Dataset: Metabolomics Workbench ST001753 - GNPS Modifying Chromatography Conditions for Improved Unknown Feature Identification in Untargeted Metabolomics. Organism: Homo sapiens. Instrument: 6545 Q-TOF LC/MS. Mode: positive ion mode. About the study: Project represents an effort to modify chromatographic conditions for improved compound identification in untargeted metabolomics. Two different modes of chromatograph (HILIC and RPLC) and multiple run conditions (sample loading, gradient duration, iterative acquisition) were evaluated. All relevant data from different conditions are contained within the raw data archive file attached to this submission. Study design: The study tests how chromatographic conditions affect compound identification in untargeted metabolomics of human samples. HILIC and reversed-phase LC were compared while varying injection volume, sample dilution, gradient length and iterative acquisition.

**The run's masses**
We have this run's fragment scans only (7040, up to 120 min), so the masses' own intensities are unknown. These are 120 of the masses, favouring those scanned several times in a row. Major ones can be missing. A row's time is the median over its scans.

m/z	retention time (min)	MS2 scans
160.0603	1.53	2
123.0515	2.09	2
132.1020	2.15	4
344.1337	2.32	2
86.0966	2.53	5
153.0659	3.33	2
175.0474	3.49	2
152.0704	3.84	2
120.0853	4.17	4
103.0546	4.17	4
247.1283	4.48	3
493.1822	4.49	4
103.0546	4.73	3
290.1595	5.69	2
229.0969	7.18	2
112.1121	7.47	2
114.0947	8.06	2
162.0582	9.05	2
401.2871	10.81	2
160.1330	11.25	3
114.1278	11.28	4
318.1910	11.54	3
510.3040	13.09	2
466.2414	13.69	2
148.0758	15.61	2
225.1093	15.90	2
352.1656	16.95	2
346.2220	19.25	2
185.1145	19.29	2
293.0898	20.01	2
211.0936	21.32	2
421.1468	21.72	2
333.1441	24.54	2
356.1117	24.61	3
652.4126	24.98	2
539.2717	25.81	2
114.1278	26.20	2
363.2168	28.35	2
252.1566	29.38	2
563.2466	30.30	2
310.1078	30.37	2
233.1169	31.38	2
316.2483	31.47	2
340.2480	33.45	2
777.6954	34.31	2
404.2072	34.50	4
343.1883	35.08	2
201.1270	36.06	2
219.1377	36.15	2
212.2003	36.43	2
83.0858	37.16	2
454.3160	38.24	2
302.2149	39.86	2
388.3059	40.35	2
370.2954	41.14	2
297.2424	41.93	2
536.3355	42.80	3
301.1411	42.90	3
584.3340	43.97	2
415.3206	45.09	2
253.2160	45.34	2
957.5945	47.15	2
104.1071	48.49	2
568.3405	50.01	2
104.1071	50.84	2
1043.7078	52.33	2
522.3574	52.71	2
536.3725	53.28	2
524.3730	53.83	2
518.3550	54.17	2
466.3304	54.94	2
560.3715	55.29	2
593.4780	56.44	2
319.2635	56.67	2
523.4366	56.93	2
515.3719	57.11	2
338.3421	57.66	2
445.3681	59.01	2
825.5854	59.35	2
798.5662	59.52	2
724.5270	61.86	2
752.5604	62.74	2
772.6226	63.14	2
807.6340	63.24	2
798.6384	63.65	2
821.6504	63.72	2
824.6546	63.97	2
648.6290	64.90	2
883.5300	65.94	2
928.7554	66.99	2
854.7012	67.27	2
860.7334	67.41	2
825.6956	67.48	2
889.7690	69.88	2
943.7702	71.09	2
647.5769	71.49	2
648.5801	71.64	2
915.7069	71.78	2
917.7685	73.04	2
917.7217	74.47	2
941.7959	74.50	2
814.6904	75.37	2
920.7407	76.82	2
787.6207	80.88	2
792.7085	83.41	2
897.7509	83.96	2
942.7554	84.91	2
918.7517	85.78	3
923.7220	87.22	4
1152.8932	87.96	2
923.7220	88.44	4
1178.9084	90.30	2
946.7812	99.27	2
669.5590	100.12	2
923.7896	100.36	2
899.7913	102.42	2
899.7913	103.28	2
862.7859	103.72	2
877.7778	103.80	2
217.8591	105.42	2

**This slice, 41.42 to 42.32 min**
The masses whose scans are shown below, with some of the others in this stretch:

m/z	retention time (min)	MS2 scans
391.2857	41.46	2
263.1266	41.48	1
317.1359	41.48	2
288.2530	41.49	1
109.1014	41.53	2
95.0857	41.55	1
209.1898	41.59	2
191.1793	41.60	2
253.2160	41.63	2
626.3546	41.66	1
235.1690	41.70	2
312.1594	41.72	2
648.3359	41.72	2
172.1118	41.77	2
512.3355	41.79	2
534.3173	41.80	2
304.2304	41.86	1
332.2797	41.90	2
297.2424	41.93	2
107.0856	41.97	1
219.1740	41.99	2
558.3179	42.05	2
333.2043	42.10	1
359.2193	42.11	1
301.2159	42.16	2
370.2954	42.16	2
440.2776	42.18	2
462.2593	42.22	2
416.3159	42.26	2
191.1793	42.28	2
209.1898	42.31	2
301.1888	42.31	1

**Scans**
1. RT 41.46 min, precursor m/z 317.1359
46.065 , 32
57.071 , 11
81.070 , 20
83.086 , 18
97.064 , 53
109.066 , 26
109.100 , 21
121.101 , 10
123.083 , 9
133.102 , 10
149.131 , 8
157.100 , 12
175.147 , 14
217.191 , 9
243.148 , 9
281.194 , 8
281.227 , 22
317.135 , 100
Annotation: Best ion formula, uncertain: C16H22NaO5+.

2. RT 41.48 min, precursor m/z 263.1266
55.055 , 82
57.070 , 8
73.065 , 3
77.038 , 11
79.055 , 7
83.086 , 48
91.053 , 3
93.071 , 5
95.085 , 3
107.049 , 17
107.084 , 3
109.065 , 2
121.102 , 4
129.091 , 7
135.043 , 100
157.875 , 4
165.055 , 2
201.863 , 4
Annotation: Ion formula C15H19O4+; adduct and structure open.
Fragment ions: m/z 135.043 C8H7O2+; m/z 129.091 C7H13O2+; m/z 107.049 C7H7O+; m/z 83.086 C6H11+; m/z 77.038 C6H5+; m/z 57.070 C4H9+; m/z 55.055 C4H7+

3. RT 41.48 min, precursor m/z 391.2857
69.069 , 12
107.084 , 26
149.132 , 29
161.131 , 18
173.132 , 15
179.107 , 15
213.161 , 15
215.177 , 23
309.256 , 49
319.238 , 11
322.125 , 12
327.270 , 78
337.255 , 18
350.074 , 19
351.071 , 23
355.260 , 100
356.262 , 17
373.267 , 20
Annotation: Best ion formula, uncertain: C24H39O4+.

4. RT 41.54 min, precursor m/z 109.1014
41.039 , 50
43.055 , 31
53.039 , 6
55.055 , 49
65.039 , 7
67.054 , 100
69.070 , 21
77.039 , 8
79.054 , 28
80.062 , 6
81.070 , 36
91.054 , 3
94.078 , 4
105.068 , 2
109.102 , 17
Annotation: Ion formula C8H13+; adduct and structure open.
Fragment ions: m/z 109.102 precursor; m/z 81.070 C6H9+ (loss of C2H4); m/z 79.054 C6H7+ (loss of C2H6); m/z 69.070 C5H9+ (loss of C3H4); m/z 67.054 C5H7+ (loss of C3H6); m/z 65.039 C5H5+ (loss of C3H8); m/z 55.055 C4H7+ (loss of C4H6); m/z 53.039 C4H5+ (loss of C4H8); m/z 43.055 C3H7+ (loss of C5H6); m/z 41.039 C3H5+ (loss of C5H8)

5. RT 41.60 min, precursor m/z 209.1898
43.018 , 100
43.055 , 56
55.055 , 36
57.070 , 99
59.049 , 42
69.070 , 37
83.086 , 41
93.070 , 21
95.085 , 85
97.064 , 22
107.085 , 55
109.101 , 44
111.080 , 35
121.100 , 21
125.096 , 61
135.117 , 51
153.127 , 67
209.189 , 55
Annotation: Ion formula C14H25O+; adduct and structure open.
Fragment ions: m/z 209.189 precursor; m/z 153.127 C10H17O+ (loss of C4H8); m/z 135.117 C10H15+ (loss of C4H10O); m/z 125.096 C8H13O+ (loss of C6H12); m/z 121.100 C9H13+ (loss of C5H12O); m/z 111.080 C7H11O+ (loss of C7H14); m/z 109.101 C8H13+; m/z 107.085 C8H11+; m/z 97.064 C6H9O+; m/z 95.085 C7H11+; m/z 93.070 C7H9+; m/z 83.086 C6H11+; m/z 69.070 C5H9+; m/z 59.049 C3H7O+; m/z 57.070 C4H9+; m/z 55.055 C4H7+; m/z 43.055 C3H7+; m/z 43.018 C2H3O+

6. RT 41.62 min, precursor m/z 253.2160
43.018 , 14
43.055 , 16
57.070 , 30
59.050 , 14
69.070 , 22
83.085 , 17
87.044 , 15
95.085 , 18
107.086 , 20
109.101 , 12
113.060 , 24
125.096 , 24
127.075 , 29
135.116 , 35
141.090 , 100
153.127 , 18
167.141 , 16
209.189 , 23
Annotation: Ion C16H29O2+, likely [M+H]+ of C16H28O2; structure open.
Fragment ions: m/z 209.189 C14H25O+ (loss of C2H4O); m/z 153.127 C10H17O+; m/z 141.090 C8H13O2+; m/z 135.116 C10H15+; m/z 127.075 C7H11O2+; m/z 125.096 C8H13O+; m/z 113.060 C6H9O2+; m/z 109.101 C8H13+; m/z 107.086 C8H11+; m/z 95.085 C7H11+; m/z 87.044 C4H7O2+; m/z 83.085 C6H11+; m/z 69.070 C5H9+; m/z 59.050 C3H7O+; m/z 57.070 C4H9+; m/z 43.055 C3H7+; m/z 43.018 C2H3O+

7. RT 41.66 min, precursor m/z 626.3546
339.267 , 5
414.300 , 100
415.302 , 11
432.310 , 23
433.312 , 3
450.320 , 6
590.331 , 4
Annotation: Ion C32H52NO11+, likely [M+H]+ of C32H51NO11; structure open.
Fragment ions: m/z 450.320 C26H44NO5+; m/z 432.310 C26H42NO4+; m/z 414.300 C26H40NO3+; m/z 339.267 C24H35O+
Possible structures for C32H51NO11 [M+H]+ (probability): CC(CCC(=O)NCC(=O)O)C1CCC2C3CCC4CC(OC5OC(C(=O)O)C(O)C(O)C5O)CCC4(C)C3CC(O)C12C (in silico) (0.17); Glycochenodeoxycholic acid 3-glucuronide, CC(CCC(=O)NCC(=O)O)C1CCC2C3C(O)CC4CC(OC5OC(C(=O)O)C(O)C(O)C5O)CCC4(C)C3CCC12C (0.15); other (0.68)

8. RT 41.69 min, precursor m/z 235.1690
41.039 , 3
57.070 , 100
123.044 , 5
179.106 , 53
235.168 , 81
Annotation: Likely 3,5-Ditert-butyl-4-hydroxybenzaldehyde, CC(C)(C)c1cc(C=O)cc(C(C)(C)C)c1O (C15H22O2, [M+H]+).
Fragment ions: m/z 235.168 precursor; m/z 179.106 C11H15O2+ (loss of C4H8); m/z 123.044 C7H7O2+; m/z 57.070 C4H9+
Possible structures for C15H22O2 [M+H]+ (probability): 3,5-Ditert-butyl-4-hydroxybenzaldehyde, CC(C)(C)c1cc(C=O)cc(C(C)(C)C)c1O (0.88); 3,5-Di-tert-butylsalicylaldehyde, CC(C)(C)c1cc(C=O)c(O)c(C(C)(C)C)c1 (0.06); other (0.06)

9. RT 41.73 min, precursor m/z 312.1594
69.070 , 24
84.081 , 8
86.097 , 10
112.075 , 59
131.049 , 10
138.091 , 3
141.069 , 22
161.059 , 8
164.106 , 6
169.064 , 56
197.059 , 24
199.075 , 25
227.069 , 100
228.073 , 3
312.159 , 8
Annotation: [M+H]+ of C19H21NO3; a weak lead is Piperettine, O=C(C=CC=CC=Cc1ccc2c(c1)OCO2)N1CCCCC1 or something close to it.
Fragment ions: m/z 312.159 precursor; m/z 227.069 C14H11O3+ (loss of C5H11N); m/z 199.075 C13H11O2+; m/z 197.059 C13H9O2+; m/z 169.064 C12H9O+; m/z 164.106 C10H14NO+; m/z 161.059 C10H9O2+; m/z 141.069 C11H9+; m/z 131.049 C9H7O+; m/z 112.075 C6H10NO+; m/z 86.097 C5H12N+; m/z 84.081 C5H10N+; m/z 69.070 C5H9+
Possible structures for C19H21NO3 [M+H]+ (probability): Piperettine, O=C(C=CC=CC=Cc1ccc2c(c1)OCO2)N1CCCCC1 (0.42); other (0.58)

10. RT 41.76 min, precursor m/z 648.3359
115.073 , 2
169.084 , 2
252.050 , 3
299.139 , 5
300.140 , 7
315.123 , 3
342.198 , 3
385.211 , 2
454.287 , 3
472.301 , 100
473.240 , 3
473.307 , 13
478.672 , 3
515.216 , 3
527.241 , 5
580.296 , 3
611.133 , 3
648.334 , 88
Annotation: Elutes with scan 7, and together they fit one molecule, C32H51NO11, as [M+H]+ there and [M+Na]+ here. The ion is then C32H51NNaO11+.
Fragment ions: m/z 648.334 precursor; m/z 472.301 C26H43NNaO5+; m/z 300.140 C12H23NNaO6+
Possible structures for C32H51NO11 [M+Na]+ (probability): Glycochenodeoxycholic acid 3-glucuronide, CC(CCC(=O)NCC(=O)O)C1CCC2C3C(O)CC4CC(OC5OC(C(=O)O)C(O)C(O)C5O)CCC4(C)C3CCC12C (0.25); CC(CCC(=O)NCC(=O)O)C1CCC2C3CCC4CC(OC5OC(C(=O)O)C(O)C(O)C5O)CCC4(C)C3CC(O)C12C (in silico) (0.06); other (0.69)

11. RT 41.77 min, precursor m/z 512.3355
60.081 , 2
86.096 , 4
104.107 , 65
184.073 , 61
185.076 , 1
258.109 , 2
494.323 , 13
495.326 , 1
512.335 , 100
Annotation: Tentatively the lipid LPC 16:0;O (C24H50NO8P, [M+H]+).
Fragment ions: m/z 512.335 precursor; m/z 494.323 C24H49NO7P+ (loss of H2O); m/z 184.073 C5H15NO4P+; m/z 104.107 C5H14NO+; m/z 86.096 C5H12N+

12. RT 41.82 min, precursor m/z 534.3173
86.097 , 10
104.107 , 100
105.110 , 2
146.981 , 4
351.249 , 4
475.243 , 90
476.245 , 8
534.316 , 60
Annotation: Tentatively the lipid LPC 16:0;O (C24H50NO8P, [M+Na]+).
Fragment ions: m/z 534.316 precursor; m/z 475.243 C21H41NaO8P+ (loss of C3H9N); m/z 351.249 C19H36NaO4+; m/z 104.107 C5H14NO+; m/z 86.097 C5H12N+

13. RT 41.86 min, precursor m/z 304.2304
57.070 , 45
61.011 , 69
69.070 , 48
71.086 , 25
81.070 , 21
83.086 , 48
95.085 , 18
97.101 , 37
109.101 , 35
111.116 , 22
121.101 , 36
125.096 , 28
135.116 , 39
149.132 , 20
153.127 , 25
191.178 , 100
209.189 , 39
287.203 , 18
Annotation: Neutral losses: NH3 to 287.203. Fragments with one fitting formula: 111.116 C8H15+, 97.101 C7H13+, 95.085 C7H11+, 83.086 C6H11+, 81.070 C6H9+, 71.086 C5H11+, 69.070 C5H9+, 57.070 C4H9+.

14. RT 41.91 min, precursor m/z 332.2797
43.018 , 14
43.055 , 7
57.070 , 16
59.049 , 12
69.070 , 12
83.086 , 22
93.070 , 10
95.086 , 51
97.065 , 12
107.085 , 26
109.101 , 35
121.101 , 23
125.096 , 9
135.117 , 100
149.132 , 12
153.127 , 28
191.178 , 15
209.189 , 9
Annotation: Ion C18H38NO4+, likely [M+NH4]+ of C18H34O4; structure open.
Fragment ions: m/z 153.127 C10H17O+; m/z 149.132 C11H17+; m/z 135.117 C10H15+; m/z 125.096 C8H13O+; m/z 121.101 C9H13+; m/z 109.101 C8H13+; m/z 107.085 C8H11+; m/z 97.065 C6H9O+; m/z 95.086 C7H11+; m/z 93.070 C7H9+; m/z 83.086 C6H11+; m/z 69.070 C5H9+; m/z 59.049 C3H7O+; m/z 57.070 C4H9+; m/z 43.055 C3H7+; m/z 43.018 C2H3O+
Possible structures for C18H34O4 [M+NH4]+ (probability): CC(C)CC(C)(C#CC(C)(CC(C)C)OCCO)OCCO (0.29); other (0.71)

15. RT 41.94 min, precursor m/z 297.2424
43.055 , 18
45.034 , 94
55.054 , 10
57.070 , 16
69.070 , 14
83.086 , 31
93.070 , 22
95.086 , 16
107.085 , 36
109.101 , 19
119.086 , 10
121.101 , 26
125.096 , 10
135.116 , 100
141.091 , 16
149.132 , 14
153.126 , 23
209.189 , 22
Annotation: Elutes with scan 14, and together they fit one molecule, C18H34O4, as [M+NH4]+ there and [M+H-H2O]+ here. So this ion is probably C18H33O3+.
Fragment ions: m/z 209.189 C14H25O+ (loss of C4H8O2); m/z 149.132 C11H17+; m/z 141.091 C8H13O2+; m/z 135.116 C10H15+; m/z 125.096 C8H13O+; m/z 121.101 C9H13+; m/z 119.086 C9H11+; m/z 109.101 C8H13+; m/z 107.085 C8H11+; m/z 95.086 C7H11+; m/z 93.070 C7H9+; m/z 83.086 C6H11+; m/z 69.070 C5H9+; m/z 57.070 C4H9+; m/z 55.054 C4H7+; m/z 45.034 C2H5O+; m/z 43.055 C3H7+

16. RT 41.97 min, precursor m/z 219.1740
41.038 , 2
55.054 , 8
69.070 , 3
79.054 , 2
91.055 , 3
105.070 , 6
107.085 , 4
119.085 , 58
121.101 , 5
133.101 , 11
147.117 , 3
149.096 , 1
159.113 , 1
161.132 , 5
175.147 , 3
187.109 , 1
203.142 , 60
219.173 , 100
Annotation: Ion formula C15H23O+; adduct and structure open.
Fragment ions: m/z 219.173 precursor; m/z 203.142 C14H19O+ (loss of CH4); m/z 175.147 C13H19+ (loss of C2H4O); m/z 161.132 C12H17+ (loss of C3H6O); m/z 147.117 C11H15+ (loss of C4H8O); m/z 133.101 C10H13+ (loss of C5H10O); m/z 121.101 C9H13+ (loss of C6H10O); m/z 119.085 C9H11+; m/z 107.085 C8H11+; m/z 105.070 C8H9+; m/z 91.055 C7H7+; m/z 69.070 C5H9+; m/z 55.054 C4H7+

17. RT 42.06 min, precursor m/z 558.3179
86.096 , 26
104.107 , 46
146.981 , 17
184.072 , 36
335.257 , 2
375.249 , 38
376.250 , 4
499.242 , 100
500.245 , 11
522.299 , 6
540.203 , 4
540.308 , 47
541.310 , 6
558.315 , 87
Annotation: Neutral losses: H2O to 540.308, C3H9N to 499.242. Formula candidates: C30H44N3O7+, score 0.65. If right, neutral C30H43N3O7, [M+H]+. Assuming C30H44N3O7+: fragment formulas: 540.308 C30H42N3O6+, 499.242 C27H35N2O7+, 375.249 C18H35N2O6+, 104.107 C5H14NO+, 86.096 C5H12N+.

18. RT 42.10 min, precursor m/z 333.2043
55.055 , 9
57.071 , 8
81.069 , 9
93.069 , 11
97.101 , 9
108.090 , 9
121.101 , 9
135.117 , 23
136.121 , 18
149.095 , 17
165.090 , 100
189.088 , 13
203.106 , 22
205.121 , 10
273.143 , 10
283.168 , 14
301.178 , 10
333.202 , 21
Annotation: Ion C20H29O4+, likely [M+H]+ of C20H28O4; structure open.
Fragment ions: m/z 333.202 precursor; m/z 301.178 C19H25O3+ (loss of CH4O); m/z 283.168 C19H23O2+; m/z 205.121 C13H17O2+; m/z 203.106 C13H15O2+; m/z 165.090 C10H13O2+; m/z 149.095 C10H13O+; m/z 135.117 C10H15+; m/z 121.101 C9H13+; m/z 97.101 C7H13+; m/z 93.069 C7H9+; m/z 81.069 C6H9+; m/z 55.055 C4H7+

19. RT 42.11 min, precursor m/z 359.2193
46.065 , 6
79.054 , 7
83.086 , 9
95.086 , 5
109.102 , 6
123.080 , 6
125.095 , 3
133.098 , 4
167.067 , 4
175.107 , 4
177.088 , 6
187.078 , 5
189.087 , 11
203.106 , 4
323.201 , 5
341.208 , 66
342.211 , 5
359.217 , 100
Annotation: Ion C20H32NaO4+, likely [M+Na]+ of C20H32O4; structure open.
Fragment ions: m/z 359.217 precursor; m/z 341.208 C20H30NaO3+ (loss of H2O); m/z 203.106 C13H15O2+; m/z 177.088 C9H14NaO2+; m/z 167.067 C7H12NaO3+; m/z 125.095 C8H13O+; m/z 123.080 C8H11O+; m/z 95.086 C7H11+; m/z 83.086 C6H11+; m/z 79.054 C6H7+
Possible structures for C20H32O4 [M+Na]+ (probability): CC(C)=CCCC(=CCCC(C)=CCCC(=CCO)CO)C(=O)O (0.16); other (0.84)

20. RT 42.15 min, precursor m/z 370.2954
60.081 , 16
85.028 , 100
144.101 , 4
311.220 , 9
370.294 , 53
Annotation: acylcarnitine; CAR 14:1; C21H39NO4; [M+H]+.
Fragment ions: m/z 370.294 precursor; m/z 311.220 C18H31O4+ (loss of C3H9N); m/z 85.028 C4H5O2+; m/z 60.081 C3H10N+

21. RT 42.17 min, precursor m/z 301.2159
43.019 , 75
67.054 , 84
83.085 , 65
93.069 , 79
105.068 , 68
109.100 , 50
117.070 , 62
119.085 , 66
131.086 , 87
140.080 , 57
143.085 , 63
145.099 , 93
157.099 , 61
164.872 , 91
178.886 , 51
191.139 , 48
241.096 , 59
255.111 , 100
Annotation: Ion formula C20H29O2+; adduct and structure open.

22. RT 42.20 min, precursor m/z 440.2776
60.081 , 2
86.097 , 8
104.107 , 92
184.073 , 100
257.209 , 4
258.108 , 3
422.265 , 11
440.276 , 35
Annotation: [M+H]+ of LPC 12:0, C20H42NO7P (rule-based lipid annotation).
Fragment ions: m/z 440.276 precursor; m/z 422.265 C20H41NO6P+ (loss of H2O); m/z 184.073 C5H15NO4P+; m/z 104.107 C5H14NO+; m/z 86.097 C5H12N+

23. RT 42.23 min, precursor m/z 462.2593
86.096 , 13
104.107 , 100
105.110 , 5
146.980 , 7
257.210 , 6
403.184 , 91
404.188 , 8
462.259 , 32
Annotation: Appears at about the same time as scan 22, and the two masses fit one molecule, C20H42NO7P, as [M+H]+ there and [M+Na]+ here. Probably LPC 12:0, C20H42NO7P, as [M+Na]+.
Fragment ions: m/z 462.259 precursor; m/z 403.184 C17H33NaO7P+ (loss of C3H9N); m/z 257.210 C15H29O3+; m/z 146.980 C2H5NaO4P+; m/z 104.107 C5H14NO+; m/z 86.096 C5H12N+

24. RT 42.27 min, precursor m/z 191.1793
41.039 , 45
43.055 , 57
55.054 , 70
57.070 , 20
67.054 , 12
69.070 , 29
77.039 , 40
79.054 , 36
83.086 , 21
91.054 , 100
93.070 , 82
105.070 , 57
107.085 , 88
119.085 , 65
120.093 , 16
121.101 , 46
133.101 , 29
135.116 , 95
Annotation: Ion formula C14H23+; adduct and structure open.
Fragment ions: m/z 135.116 C10H15+ (loss of C4H8); m/z 133.101 C10H13+ (loss of C4H10); m/z 121.101 C9H13+ (loss of C5H10); m/z 120.093 C9H12+•; m/z 119.085 C9H11+ (loss of C5H12); m/z 107.085 C8H11+ (loss of C6H12); m/z 105.070 C8H9+ (loss of C6H14); m/z 93.070 C7H9+ (loss of C7H14); m/z 91.054 C7H7+; m/z 83.086 C6H11+; m/z 79.054 C6H7+; m/z 77.039 C6H5+; m/z 69.070 C5H9+; m/z 67.054 C5H7+; m/z 57.070 C4H9+; m/z 55.054 C4H7+; m/z 43.055 C3H7+; m/z 41.039 C3H5+

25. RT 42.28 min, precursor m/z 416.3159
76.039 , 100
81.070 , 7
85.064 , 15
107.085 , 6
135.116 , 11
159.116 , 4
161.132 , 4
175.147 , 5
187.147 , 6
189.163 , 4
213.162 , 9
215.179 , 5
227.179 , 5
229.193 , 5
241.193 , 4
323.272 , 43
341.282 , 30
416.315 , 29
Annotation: Ion formula C26H42NO3+; adduct and structure open.
Fragment ions: m/z 416.315 precursor; m/z 341.282 C24H37O+ (loss of C2H5NO2); m/z 323.272 C24H35+ (loss of C2H7NO3); m/z 227.179 C17H23+; m/z 215.179 C16H23+; m/z 189.163 C14H21+; m/z 187.147 C14H19+; m/z 175.147 C13H19+; m/z 161.132 C12H17+; m/z 159.116 C12H15+; m/z 135.116 C10H15+; m/z 107.085 C8H11+; m/z 85.064 C5H9O+; m/z 81.070 C6H9+; m/z 76.039 C2H6NO2+

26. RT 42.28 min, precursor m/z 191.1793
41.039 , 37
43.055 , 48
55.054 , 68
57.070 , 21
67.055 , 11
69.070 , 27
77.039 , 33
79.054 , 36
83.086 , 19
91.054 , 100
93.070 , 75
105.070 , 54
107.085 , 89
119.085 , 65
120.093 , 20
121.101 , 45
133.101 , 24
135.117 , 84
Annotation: Ion formula C14H23+; adduct and structure open.
Fragment ions: m/z 135.117 C10H15+ (loss of C4H8); m/z 133.101 C10H13+ (loss of C4H10); m/z 121.101 C9H13+ (loss of C5H10); m/z 120.093 C9H12+•; m/z 119.085 C9H11+ (loss of C5H12); m/z 107.085 C8H11+ (loss of C6H12); m/z 105.070 C8H9+ (loss of C6H14); m/z 93.070 C7H9+ (loss of C7H14); m/z 91.054 C7H7+; m/z 83.086 C6H11+; m/z 79.054 C6H7+; m/z 77.039 C6H5+; m/z 69.070 C5H9+; m/z 67.055 C5H7+; m/z 57.070 C4H9+; m/z 55.054 C4H7+; m/z 43.055 C3H7+; m/z 41.039 C3H5+

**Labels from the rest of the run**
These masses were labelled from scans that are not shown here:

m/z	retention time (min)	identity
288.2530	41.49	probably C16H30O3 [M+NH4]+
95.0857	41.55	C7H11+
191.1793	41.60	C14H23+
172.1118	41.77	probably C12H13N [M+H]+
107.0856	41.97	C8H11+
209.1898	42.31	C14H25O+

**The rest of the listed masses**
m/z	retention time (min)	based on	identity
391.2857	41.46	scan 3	tentatively C24H39O4+
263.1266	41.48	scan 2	C15H19O4+
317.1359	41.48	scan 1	tentatively C16H22NaO5+
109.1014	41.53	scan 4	C8H13+
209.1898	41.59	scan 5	C14H25O+
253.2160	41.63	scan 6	probably C16H28O2 [M+H]+
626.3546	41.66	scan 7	probably C32H51NO11 [M+H]+
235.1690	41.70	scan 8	likely 3,5-Ditert-butyl-4-hydroxybenzaldehyde, C15H22O2 [M+H]+, usually a lab contaminant
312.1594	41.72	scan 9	tentatively Piperettine or an isomer, C19H21NO3 [M+H]+
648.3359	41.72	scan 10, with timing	probably [M+Na]+ of the molecule that gives 626.3546 (C32H51NO11)
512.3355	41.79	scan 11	tentatively LPC 16:0;O, C24H50NO8P [M+H]+
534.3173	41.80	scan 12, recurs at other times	tentatively LPC 16:0;O, C24H50NO8P [M+Na]+ (perhaps background, or a peak's tail)
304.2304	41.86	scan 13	unknown
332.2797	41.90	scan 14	probably C18H34O4 [M+NH4]+
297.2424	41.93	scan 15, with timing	probably [M+H-H2O]+ of the molecule that gives 332.2797 (C18H34O4)
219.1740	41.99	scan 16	C15H23O+
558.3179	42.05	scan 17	unknown
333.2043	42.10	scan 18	probably C20H28O4 [M+H]+
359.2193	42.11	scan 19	probably C20H32O4 [M+Na]+
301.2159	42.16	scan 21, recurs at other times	probably C20H29O2+ (perhaps background, or a peak's tail)
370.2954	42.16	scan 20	CAR 14:1, C21H39NO4 [M+H]+
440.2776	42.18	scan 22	LPC 12:0, C20H42NO7P [M+H]+
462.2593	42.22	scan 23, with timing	probably [M+Na]+ of the molecule that gives 440.2776 (LPC 12:0)
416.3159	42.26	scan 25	C26H42NO3+
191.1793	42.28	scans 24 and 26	C14H23+
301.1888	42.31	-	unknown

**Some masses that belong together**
- At 41.66 min, 2 masses probably come from one molecule, C32H51NO11: 626.3546 [M+H]+ and 648.3359 [M+Na]+.
- At 41.90 min, 2 masses probably come from one molecule, C18H34O4: 332.2797 [M+NH4]+ and 297.2424 [M+H-H2O]+.
- At 42.18 min, 2 masses probably come from one molecule, LPC 12:0 (C20H42NO7P): 440.2776 [M+H]+ and 462.2593 [M+Na]+.